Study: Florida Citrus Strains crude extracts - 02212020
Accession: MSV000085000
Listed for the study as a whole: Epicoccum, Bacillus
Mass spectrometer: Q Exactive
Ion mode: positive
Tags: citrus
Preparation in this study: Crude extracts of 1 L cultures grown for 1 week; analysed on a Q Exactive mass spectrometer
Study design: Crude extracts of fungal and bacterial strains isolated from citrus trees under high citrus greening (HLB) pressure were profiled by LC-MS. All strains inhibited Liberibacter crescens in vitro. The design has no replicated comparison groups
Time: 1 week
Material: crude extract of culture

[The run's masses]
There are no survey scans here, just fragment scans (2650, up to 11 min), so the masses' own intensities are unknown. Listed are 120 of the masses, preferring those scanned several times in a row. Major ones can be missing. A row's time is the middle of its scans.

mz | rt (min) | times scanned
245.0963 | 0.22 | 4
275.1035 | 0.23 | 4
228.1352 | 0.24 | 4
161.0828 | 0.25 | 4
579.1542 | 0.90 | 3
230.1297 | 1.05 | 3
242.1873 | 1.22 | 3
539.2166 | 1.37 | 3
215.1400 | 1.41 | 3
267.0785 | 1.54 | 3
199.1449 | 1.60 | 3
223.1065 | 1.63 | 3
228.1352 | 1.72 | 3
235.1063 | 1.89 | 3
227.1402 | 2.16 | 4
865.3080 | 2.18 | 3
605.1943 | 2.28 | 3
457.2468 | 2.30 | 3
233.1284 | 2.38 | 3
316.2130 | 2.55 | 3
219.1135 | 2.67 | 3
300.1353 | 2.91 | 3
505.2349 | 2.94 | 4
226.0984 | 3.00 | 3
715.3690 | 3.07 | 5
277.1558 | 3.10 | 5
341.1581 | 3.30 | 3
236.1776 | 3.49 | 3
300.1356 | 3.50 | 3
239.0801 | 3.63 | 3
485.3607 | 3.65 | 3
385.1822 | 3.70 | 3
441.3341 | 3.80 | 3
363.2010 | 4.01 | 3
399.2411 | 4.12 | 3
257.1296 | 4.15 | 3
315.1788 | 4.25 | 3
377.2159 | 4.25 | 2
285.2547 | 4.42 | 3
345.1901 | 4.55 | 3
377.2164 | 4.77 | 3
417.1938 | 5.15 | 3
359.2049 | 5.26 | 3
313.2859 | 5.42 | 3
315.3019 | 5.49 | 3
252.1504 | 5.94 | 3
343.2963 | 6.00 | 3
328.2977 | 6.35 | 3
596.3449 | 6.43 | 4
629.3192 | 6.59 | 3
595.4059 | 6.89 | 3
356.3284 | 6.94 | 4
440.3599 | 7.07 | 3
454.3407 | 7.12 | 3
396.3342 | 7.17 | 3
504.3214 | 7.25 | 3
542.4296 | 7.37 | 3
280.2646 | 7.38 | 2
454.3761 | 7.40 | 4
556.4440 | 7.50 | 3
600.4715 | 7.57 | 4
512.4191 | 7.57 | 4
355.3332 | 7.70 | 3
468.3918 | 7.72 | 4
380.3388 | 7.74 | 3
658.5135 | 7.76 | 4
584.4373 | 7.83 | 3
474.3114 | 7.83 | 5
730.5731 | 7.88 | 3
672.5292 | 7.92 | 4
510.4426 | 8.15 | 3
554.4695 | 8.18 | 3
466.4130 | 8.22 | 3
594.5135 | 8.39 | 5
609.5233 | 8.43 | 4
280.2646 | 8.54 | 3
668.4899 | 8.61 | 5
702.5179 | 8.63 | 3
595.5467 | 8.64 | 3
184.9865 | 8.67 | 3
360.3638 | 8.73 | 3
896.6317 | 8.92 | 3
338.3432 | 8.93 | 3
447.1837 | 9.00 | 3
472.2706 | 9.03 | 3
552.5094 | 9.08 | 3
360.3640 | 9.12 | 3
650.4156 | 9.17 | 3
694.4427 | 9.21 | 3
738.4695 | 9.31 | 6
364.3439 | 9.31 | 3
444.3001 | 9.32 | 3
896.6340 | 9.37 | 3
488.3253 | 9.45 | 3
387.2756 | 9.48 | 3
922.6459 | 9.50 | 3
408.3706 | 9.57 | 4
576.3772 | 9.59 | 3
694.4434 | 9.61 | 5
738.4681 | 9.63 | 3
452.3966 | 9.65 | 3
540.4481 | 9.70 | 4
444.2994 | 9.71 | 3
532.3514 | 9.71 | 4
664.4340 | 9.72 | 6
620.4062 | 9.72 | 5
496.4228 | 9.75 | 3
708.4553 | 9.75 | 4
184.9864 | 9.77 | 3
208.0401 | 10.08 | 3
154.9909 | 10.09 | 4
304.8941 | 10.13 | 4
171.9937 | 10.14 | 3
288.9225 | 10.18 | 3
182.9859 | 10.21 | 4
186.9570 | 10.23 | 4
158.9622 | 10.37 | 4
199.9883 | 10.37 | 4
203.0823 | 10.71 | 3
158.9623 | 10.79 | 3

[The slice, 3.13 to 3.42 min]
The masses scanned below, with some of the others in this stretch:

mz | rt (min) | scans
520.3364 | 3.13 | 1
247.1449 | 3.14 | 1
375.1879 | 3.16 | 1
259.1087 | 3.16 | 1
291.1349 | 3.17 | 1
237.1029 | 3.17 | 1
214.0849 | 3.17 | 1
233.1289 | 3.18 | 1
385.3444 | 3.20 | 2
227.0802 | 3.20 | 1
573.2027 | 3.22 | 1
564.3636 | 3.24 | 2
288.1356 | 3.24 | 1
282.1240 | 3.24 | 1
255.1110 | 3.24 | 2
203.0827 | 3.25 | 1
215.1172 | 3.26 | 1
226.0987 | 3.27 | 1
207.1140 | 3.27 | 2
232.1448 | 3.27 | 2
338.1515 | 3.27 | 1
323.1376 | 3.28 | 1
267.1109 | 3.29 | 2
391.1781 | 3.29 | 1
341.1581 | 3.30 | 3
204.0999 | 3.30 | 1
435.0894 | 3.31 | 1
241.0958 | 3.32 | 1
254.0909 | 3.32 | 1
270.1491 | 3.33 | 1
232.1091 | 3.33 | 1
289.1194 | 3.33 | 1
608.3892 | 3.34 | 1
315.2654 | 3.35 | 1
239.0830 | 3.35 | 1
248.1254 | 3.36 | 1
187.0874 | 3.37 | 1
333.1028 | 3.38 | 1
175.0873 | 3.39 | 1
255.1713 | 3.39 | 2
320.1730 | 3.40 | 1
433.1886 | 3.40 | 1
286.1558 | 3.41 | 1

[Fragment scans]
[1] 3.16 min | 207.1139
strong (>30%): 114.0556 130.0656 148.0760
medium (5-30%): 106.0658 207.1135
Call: Ion formula C11H15N2O2+; adduct and structure open.
Peaks:
  106.0658: C7H8N+
  114.0556: C5H8NO2+ (C6H7N lost)
  130.0656: C9H8N+ (C2H7NO2 lost)
  148.0760: C9H10NO+ (C2H5NO lost)
  207.1135: C11H15N2O2+ (precursor)

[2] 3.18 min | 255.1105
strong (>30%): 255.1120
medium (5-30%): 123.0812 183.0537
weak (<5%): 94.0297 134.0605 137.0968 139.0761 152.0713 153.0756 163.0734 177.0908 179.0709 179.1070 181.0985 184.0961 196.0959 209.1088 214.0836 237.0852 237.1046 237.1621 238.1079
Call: Tentative composition C13H16N2NaO2+. This ion alone may not settle the call.
Peaks:
  94.0297: C5H4NO+
  123.0812: C8H11O+
  134.0605: C8H8NO+
  137.0968: C9H13O+
  139.0761: C8H11O2+
  152.0713: C8H10NO2+
  163.0734: C8H12NaO2+ (C5H4N2 lost)
  179.0709: C11H10NNa+•
  179.1070: C11H15O2+ (C2HN2Na lost)
  181.0985: C9H13N2O2+ (C4H3Na lost)
  183.0537: C9H8N2NaO+ (C4H8O lost)
  255.1120: C13H16N2NaO2+ (precursor)

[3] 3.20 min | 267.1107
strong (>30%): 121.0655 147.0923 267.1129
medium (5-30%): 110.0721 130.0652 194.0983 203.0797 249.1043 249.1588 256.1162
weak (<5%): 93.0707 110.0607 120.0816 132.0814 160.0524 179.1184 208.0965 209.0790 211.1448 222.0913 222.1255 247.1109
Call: Fragments with one fitting formula: 147.0923 C9H11N2+, 132.0814 C9H10N+, 130.0652 C9H8N+, 121.0655 C8H9O+, 120.0816 C8H10N+, 110.0721 C5H8N3+, 110.0607 C6H8NO+, 93.0707 C7H9+. Commonly read as 110.0721 (histidine immonium), though other structures fit. Formula candidates: C11H15N4O4+ 0.23. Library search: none.

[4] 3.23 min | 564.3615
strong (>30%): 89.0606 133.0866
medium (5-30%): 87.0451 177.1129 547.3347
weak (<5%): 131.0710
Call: [M+NH4]+, C24H50O13, OCCOCCOCCOCCOCCOCCOCCOCCOCCOCCOCCOCCO, dodecaethylene glycol [level 2] Isomers are not excluded.
Peaks:
  87.0451: C4H7O2+
  89.0606: C4H9O2+
  131.0710: C6H11O3+
  133.0866: C6H13O3+
  177.1129: C8H17O4+
  547.3347: C24H51O13+ (NH3 lost)

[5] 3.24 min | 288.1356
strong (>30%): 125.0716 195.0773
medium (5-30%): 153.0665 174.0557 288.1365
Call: Ion formula C15H18N3O3+; adduct and structure open.
Peaks:
  125.0716: C6H9N2O+
  153.0665: C7H9N2O2+
  174.0557: C10H8NO2+
  195.0773: C9H11N2O3+ (C6H7N lost)
  288.1365: C15H18N3O3+ (precursor)

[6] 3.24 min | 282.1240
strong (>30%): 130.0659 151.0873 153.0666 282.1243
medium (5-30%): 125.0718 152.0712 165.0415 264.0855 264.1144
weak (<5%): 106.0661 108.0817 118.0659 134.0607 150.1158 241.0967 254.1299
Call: C16H16N3O2+; most likely C16H15N3O2 as [M+H]+. No structure assigned.
Peaks:
  106.0661: C7H8N+
  108.0817: C7H10N+
  118.0659: C8H8N+
  125.0718: C6H9N2O+
  130.0659: C9H8N+
  134.0607: C8H8NO+
  151.0873: C8H11N2O+
  152.0712: C8H10NO2+
  153.0666: C7H9N2O2+
  254.1299: C15H16N3O+ (CO lost)
  264.1144: C16H14N3O+ (H2O lost)
  282.1243: C16H16N3O2+ (precursor)
Possible structures for C16H15N3O2 [M+H]+ (probability):
  0.43 O=C1NC(=Cc2c[nH]c3ccccc23)C(=O)N2CCCC12
  0.57 not listed

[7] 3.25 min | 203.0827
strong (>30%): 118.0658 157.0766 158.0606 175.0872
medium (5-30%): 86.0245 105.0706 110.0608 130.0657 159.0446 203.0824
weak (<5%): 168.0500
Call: Ion formula C11H11N2O2+; adduct and structure open.
Peaks:
  86.0245: C3H4NO2+
  105.0706: C8H9+ (C3H2N2O2 lost)
  110.0608: C6H8NO+ (C5H3NO lost)
  118.0658: C8H8N+ (C3H3NO2 lost)
  130.0657: C9H8N+ (C2H3NO2 lost)
  157.0766: C10H9N2+ (CH2O2 lost)
  158.0606: C10H8NO+ (CH3NO lost)
  159.0446: C10H7O2+ (CH4N2 lost)
  175.0872: C10H11N2O+ (CO lost)
  203.0824: C11H11N2O2+ (precursor)

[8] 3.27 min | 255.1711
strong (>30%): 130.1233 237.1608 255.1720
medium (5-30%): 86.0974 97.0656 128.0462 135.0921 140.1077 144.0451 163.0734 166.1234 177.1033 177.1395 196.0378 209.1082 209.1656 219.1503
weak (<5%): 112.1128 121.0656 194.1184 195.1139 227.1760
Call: Tentative composition C13H23N2O3+.
Peaks:
  86.0974: C5H12N+
  97.0656: C6H9O+
  112.1128: C7H14N+
  121.0656: C8H9O+
  130.1233: C7H16NO+
  135.0921: C8H11N2+
  140.1077: C8H14NO+
  166.1234: C10H16NO+ (C3H7NO2 lost)
  177.1033: C10H13N2O+
  177.1395: C11H17N2+ (C2H6O3 lost)
  194.1184: C11H16NO2+ (C2H7NO lost)
  195.1139: C10H15N2O2+ (C3H8O lost)
  209.1656: C12H21N2O+ (CH2O2 lost)
  219.1503: C13H19N2O+ (2 H2O lost)
  227.1760: C12H23N2O2+ (CO lost)
  237.1608: C13H21N2O2+ (H2O lost)
  255.1720: C13H23N2O3+ (precursor)

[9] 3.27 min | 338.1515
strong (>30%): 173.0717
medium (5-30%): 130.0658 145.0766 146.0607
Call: Level 4: C19H19N3O3 | [M+H]+.
Peaks:
  130.0658: C9H8N+
  145.0766: C9H9N2+
  146.0607: C9H8NO+
  173.0717: C10H9N2O+

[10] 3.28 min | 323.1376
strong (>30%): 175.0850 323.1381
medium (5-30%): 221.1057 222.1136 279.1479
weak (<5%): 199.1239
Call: C17H20N2NaO3+; most likely C17H20N2O3 as [M+Na]+. No structure assigned.
Peaks:
  175.0850: C8H12N2NaO+
  199.1239: C13H15N2+
  221.1057: C13H14N2Na+
  222.1136: C12H16NO3+
  279.1479: C16H20N2NaO+ (CO2 lost)
  323.1381: C17H20N2NaO3+ (precursor)

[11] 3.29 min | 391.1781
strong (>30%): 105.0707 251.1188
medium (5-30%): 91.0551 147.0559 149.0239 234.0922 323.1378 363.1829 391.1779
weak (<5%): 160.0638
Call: Mass differences fit CO to 363.1829. Formula candidates: C22H23N4O3+ 0.52. The first would be C22H22N4O3 as [M+H]+. Assuming C22H23N4O3+: peaks explained: 363.1829 C21H23N4O2+, 251.1188 C16H15N2O+, 234.0922 C16H12NO+, 149.0239 C8H5O3+, 147.0559 C8H7N2O+, 105.0707 C8H9+, 91.0551 C7H7+. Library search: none.

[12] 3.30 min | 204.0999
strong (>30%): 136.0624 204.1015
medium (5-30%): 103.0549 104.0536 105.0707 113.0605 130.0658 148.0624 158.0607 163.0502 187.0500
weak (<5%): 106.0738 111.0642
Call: Fragments with one fitting formula: 148.0624 C6H6N5+, 136.0624 C5H6N5+, 130.0658 C9H8N+, 113.0605 C6H9O2+, 105.0707 C8H9+. Commonly read as 136.0624 (protonated adenine), 130.0658 (indole methylene), though other structures fit. Formula: undetermined. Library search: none.

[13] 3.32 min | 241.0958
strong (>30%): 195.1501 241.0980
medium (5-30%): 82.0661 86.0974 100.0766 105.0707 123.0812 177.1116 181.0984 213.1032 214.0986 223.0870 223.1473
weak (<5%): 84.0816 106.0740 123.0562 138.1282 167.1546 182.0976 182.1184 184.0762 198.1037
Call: Mass differences fit C2H8NO4P to 100.0766. Fragments with one fitting formula: 123.0812 C8H11O+, 123.0562 C6H7N2O+, 105.0707 C8H9+, 100.0766 C5H10NO+, 86.0974 C5H12N+, 84.0816 C5H10N+, 82.0661 C5H8N+. Formula: undetermined. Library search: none.

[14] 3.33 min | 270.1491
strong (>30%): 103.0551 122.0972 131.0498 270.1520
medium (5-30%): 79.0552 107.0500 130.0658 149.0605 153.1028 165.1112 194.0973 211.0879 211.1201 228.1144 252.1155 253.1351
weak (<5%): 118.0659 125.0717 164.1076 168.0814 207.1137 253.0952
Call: Fragments with one fitting formula: 164.1076 C10H14NO+, 130.0658 C9H8N+, 122.0972 C8H12N+, 118.0659 C8H8N+, 107.0500 C7H7O+, 103.0551 C8H7+, 79.0552 C6H7+. Commonly read as 130.0658 (indole methylene), though other structures fit. Formula candidates: C9H24N3O4S+ 0.28; C17H20NO2+ 0.16. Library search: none.

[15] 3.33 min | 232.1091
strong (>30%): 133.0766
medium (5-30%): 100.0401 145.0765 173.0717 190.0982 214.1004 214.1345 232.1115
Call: C12H14N3O2+; most likely C12H13N3O2 as [M+H]+. No structure assigned.
Peaks:
  100.0401: C4H6NO2+
  133.0766: C8H9N2+ (C4H5NO2 lost)
  145.0765: C9H9N2+ (C3H5NO2 lost)
  173.0717: C10H9N2O+ (C2H5NO lost)
  190.0982: C10H12N3O+ (C2H2O lost)
  232.1115: C12H14N3O2+ (precursor)

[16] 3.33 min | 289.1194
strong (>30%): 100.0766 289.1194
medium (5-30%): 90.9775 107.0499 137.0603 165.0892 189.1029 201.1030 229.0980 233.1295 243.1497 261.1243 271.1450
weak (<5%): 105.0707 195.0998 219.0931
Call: C15H17N2O4+; most likely C15H16N2O4 as [M+H]+. No structure assigned.
Peaks:
  100.0766: C5H10NO+
  105.0707: C8H9+
  107.0499: C7H7O+
  137.0603: C8H9O2+
  189.1029: C11H13N2O+
  201.1030: C12H13N2O+ (C3H4O3 lost)
  229.0980: C13H13N2O2+ (C2H4O2 lost)
  233.1295: C13H17N2O2+ (C2O2 lost)
  261.1243: C14H17N2O3+ (CO lost)
  289.1194: C15H17N2O4+ (precursor)

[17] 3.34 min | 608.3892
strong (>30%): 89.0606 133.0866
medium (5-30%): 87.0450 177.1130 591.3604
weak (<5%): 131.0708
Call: [M+NH4]+ of C26H54O14. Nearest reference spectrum HO-PEG13-OH, OCCOCCOCCOCCOCCOCCOCCOCCOCCOCCOCCOCCOCCO; the fit is partial, so an isomer is as likely.
Peaks:
  87.0450: C4H7O2+
  89.0606: C4H9O2+
  133.0866: C6H13O3+
  177.1130: C8H17O4+

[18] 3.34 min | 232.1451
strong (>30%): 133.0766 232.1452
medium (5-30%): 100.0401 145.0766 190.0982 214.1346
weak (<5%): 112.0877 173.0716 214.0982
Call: C13H18N3O+; most likely C13H17N3O as [M+H]+. No structure assigned.
Peaks:
  112.0877: C5H10N3+
  133.0766: C8H9N2+ (C5H9NO lost)
  145.0766: C9H9N2+ (C4H9NO lost)
  173.0716: C10H9N2O+ (C3H9N lost)
  190.0982: C10H12N3O+ (C3H6 lost)
  214.1346: C13H16N3+ (H2O lost)
  232.1452: C13H18N3O+ (precursor)

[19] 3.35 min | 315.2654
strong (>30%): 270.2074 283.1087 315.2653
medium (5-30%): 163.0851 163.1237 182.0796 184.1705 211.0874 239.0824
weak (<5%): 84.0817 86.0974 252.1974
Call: C17H35N2O3+; most likely C17H34N2O3 as [M+H]+. No structure assigned.
Peaks:
  84.0817: C5H10N+
  86.0974: C5H12N+
  163.1237: C10H15N2+
  184.1705: C11H22NO+
  252.1974: C15H26NO2+
  270.2074: C15H28NO3+ (C2H7N lost)
  315.2653: C17H35N2O3+ (precursor)

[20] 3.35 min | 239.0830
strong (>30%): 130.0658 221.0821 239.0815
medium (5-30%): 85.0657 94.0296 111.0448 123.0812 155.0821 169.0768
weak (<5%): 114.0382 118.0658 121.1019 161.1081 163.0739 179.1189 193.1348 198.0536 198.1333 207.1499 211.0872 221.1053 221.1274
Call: Fragments with one fitting formula: 161.1081 C10H13N2+, 130.0658 C9H8N+, 123.0812 C8H11O+, 121.1019 C9H13+, 118.0658 C8H8N+, 111.0448 C6H7O2+, 94.0296 C5H4NO+, 85.0657 C5H9O+. Commonly read as 130.0658 (indole methylene), though other structures fit. Formula: undetermined. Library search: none.

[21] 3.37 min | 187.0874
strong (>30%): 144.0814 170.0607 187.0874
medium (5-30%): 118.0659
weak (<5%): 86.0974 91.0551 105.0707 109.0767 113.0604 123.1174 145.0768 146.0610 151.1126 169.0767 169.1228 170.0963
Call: Ion formula C11H11N2O+; adduct and structure open.
Peaks:
  91.0551: C7H7+ (C4H4N2O lost)
  105.0707: C8H9+ (C3H2N2O lost)
  118.0659: C8H8N+ (C3H3NO lost)
  144.0814: C10H10N+ (HNCO lost)
  145.0768: C9H9N2+ (C2H2O lost)
  146.0610: C9H8NO+ (C2H3N lost)
  169.0767: C11H9N2+ (H2O lost)
  170.0607: C11H8NO+ (NH3 lost)
  187.0874: C11H11N2O+ (precursor)

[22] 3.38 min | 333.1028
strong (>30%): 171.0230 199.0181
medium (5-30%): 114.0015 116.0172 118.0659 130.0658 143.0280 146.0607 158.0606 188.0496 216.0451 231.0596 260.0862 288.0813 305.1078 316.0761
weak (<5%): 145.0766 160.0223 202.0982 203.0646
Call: C15H17N4O3S+; most likely C15H16N4O3S as [M+H]+. No structure assigned. Class: Carboxylic acids and derivatives.
Peaks:
  114.0015: C4H4NOS+
  116.0172: C4H6NOS+
  118.0659: C8H8N+
  130.0658: C9H8N+
  143.0280: C5H7N2OS+
  145.0766: C9H9N2+
  146.0607: C9H8NO+
  158.0606: C10H8NO+
  160.0223: C9H6NS+
  199.0181: C7H7N2O3S+
  202.0982: C11H12N3O+
  203.0646: C11H11N2S+
  216.0451: C7H10N3O3S+
  231.0596: C12H11N2OS+
  260.0862: C13H14N3OS+ (C2H3NO2 lost)
  288.0813: C14H14N3O2S+ (CH3NO lost)
  305.1078: C14H17N4O2S+ (CO lost)
  316.0761: C15H14N3O3S+ (NH3 lost)

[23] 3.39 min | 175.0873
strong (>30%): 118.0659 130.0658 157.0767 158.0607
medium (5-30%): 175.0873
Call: Ion formula C10H11N2O+; adduct and structure open. Possibly formed in the source.
Peaks:
  118.0659: C8H8N+ (C2H3NO lost)
  130.0658: C9H8N+ (CH3NO lost)
  157.0767: C10H9N2+ (H2O lost)
  158.0607: C10H8NO+ (NH3 lost)
  175.0873: C10H11N2O+ (precursor)

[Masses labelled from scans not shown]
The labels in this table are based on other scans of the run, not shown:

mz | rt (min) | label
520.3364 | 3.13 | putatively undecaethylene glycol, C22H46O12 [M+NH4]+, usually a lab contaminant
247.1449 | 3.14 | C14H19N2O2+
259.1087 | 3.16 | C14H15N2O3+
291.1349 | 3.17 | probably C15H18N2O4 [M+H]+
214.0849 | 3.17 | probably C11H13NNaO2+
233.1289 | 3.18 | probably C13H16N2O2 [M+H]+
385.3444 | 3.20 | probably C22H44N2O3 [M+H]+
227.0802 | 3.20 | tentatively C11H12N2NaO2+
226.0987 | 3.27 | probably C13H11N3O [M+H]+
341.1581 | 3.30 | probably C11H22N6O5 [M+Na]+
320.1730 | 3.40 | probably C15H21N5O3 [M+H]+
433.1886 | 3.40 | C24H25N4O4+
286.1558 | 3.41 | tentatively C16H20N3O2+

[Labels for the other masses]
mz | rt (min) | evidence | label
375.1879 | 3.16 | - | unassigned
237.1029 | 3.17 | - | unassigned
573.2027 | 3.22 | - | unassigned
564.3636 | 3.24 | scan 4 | putatively dodecaethylene glycol, C24H50O13 [M+NH4]+, usually a lab contaminant
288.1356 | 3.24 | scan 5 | C15H18N3O3+
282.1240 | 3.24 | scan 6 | probably C16H15N3O2 [M+H]+
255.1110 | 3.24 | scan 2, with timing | probably [M+Na]+ of the molecule that gives 233.1289 (C13H16N2O2)
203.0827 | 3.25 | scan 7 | C11H11N2O2+
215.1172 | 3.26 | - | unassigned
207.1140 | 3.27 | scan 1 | C11H15N2O2+
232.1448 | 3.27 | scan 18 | probably C13H17N3O [M+H]+
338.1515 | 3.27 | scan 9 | probably C19H19N3O3 [M+H]+
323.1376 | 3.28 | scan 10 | probably C17H20N2O3 [M+Na]+
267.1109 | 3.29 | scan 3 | unassigned
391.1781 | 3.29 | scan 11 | unassigned
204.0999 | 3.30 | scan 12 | unassigned
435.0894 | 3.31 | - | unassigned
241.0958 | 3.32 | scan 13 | unassigned
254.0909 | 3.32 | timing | probably [M+Na]+ of the molecule that gives 232.1091 (C12H13N3O2)
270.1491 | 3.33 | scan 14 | unassigned
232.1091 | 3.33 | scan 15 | probably C12H13N3O2 [M+H]+
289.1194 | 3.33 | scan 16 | probably C15H16N2O4 [M+H]+
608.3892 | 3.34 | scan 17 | tentatively HO-PEG13-OH or an isomer, C26H54O14 [M+NH4]+, usually a lab contaminant
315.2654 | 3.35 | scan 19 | probably C17H34N2O3 [M+H]+
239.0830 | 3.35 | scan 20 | unassigned
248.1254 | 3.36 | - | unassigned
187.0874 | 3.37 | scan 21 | C11H11N2O+
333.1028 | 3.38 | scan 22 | probably C15H16N4O3S [M+H]+
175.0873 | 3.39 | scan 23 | C10H11N2O+
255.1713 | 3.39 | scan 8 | tentatively C13H23N2O3+

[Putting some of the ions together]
- At 3.18 min, 2 masses probably come from one molecule, C13H16N2O2: 233.1289 [M+H]+ and 255.1110 [M+Na]+.
- At 3.33 min, 2 masses probably come from one molecule, C12H13N3O2: 232.1091 [M+H]+ and 254.0909 [M+Na]+.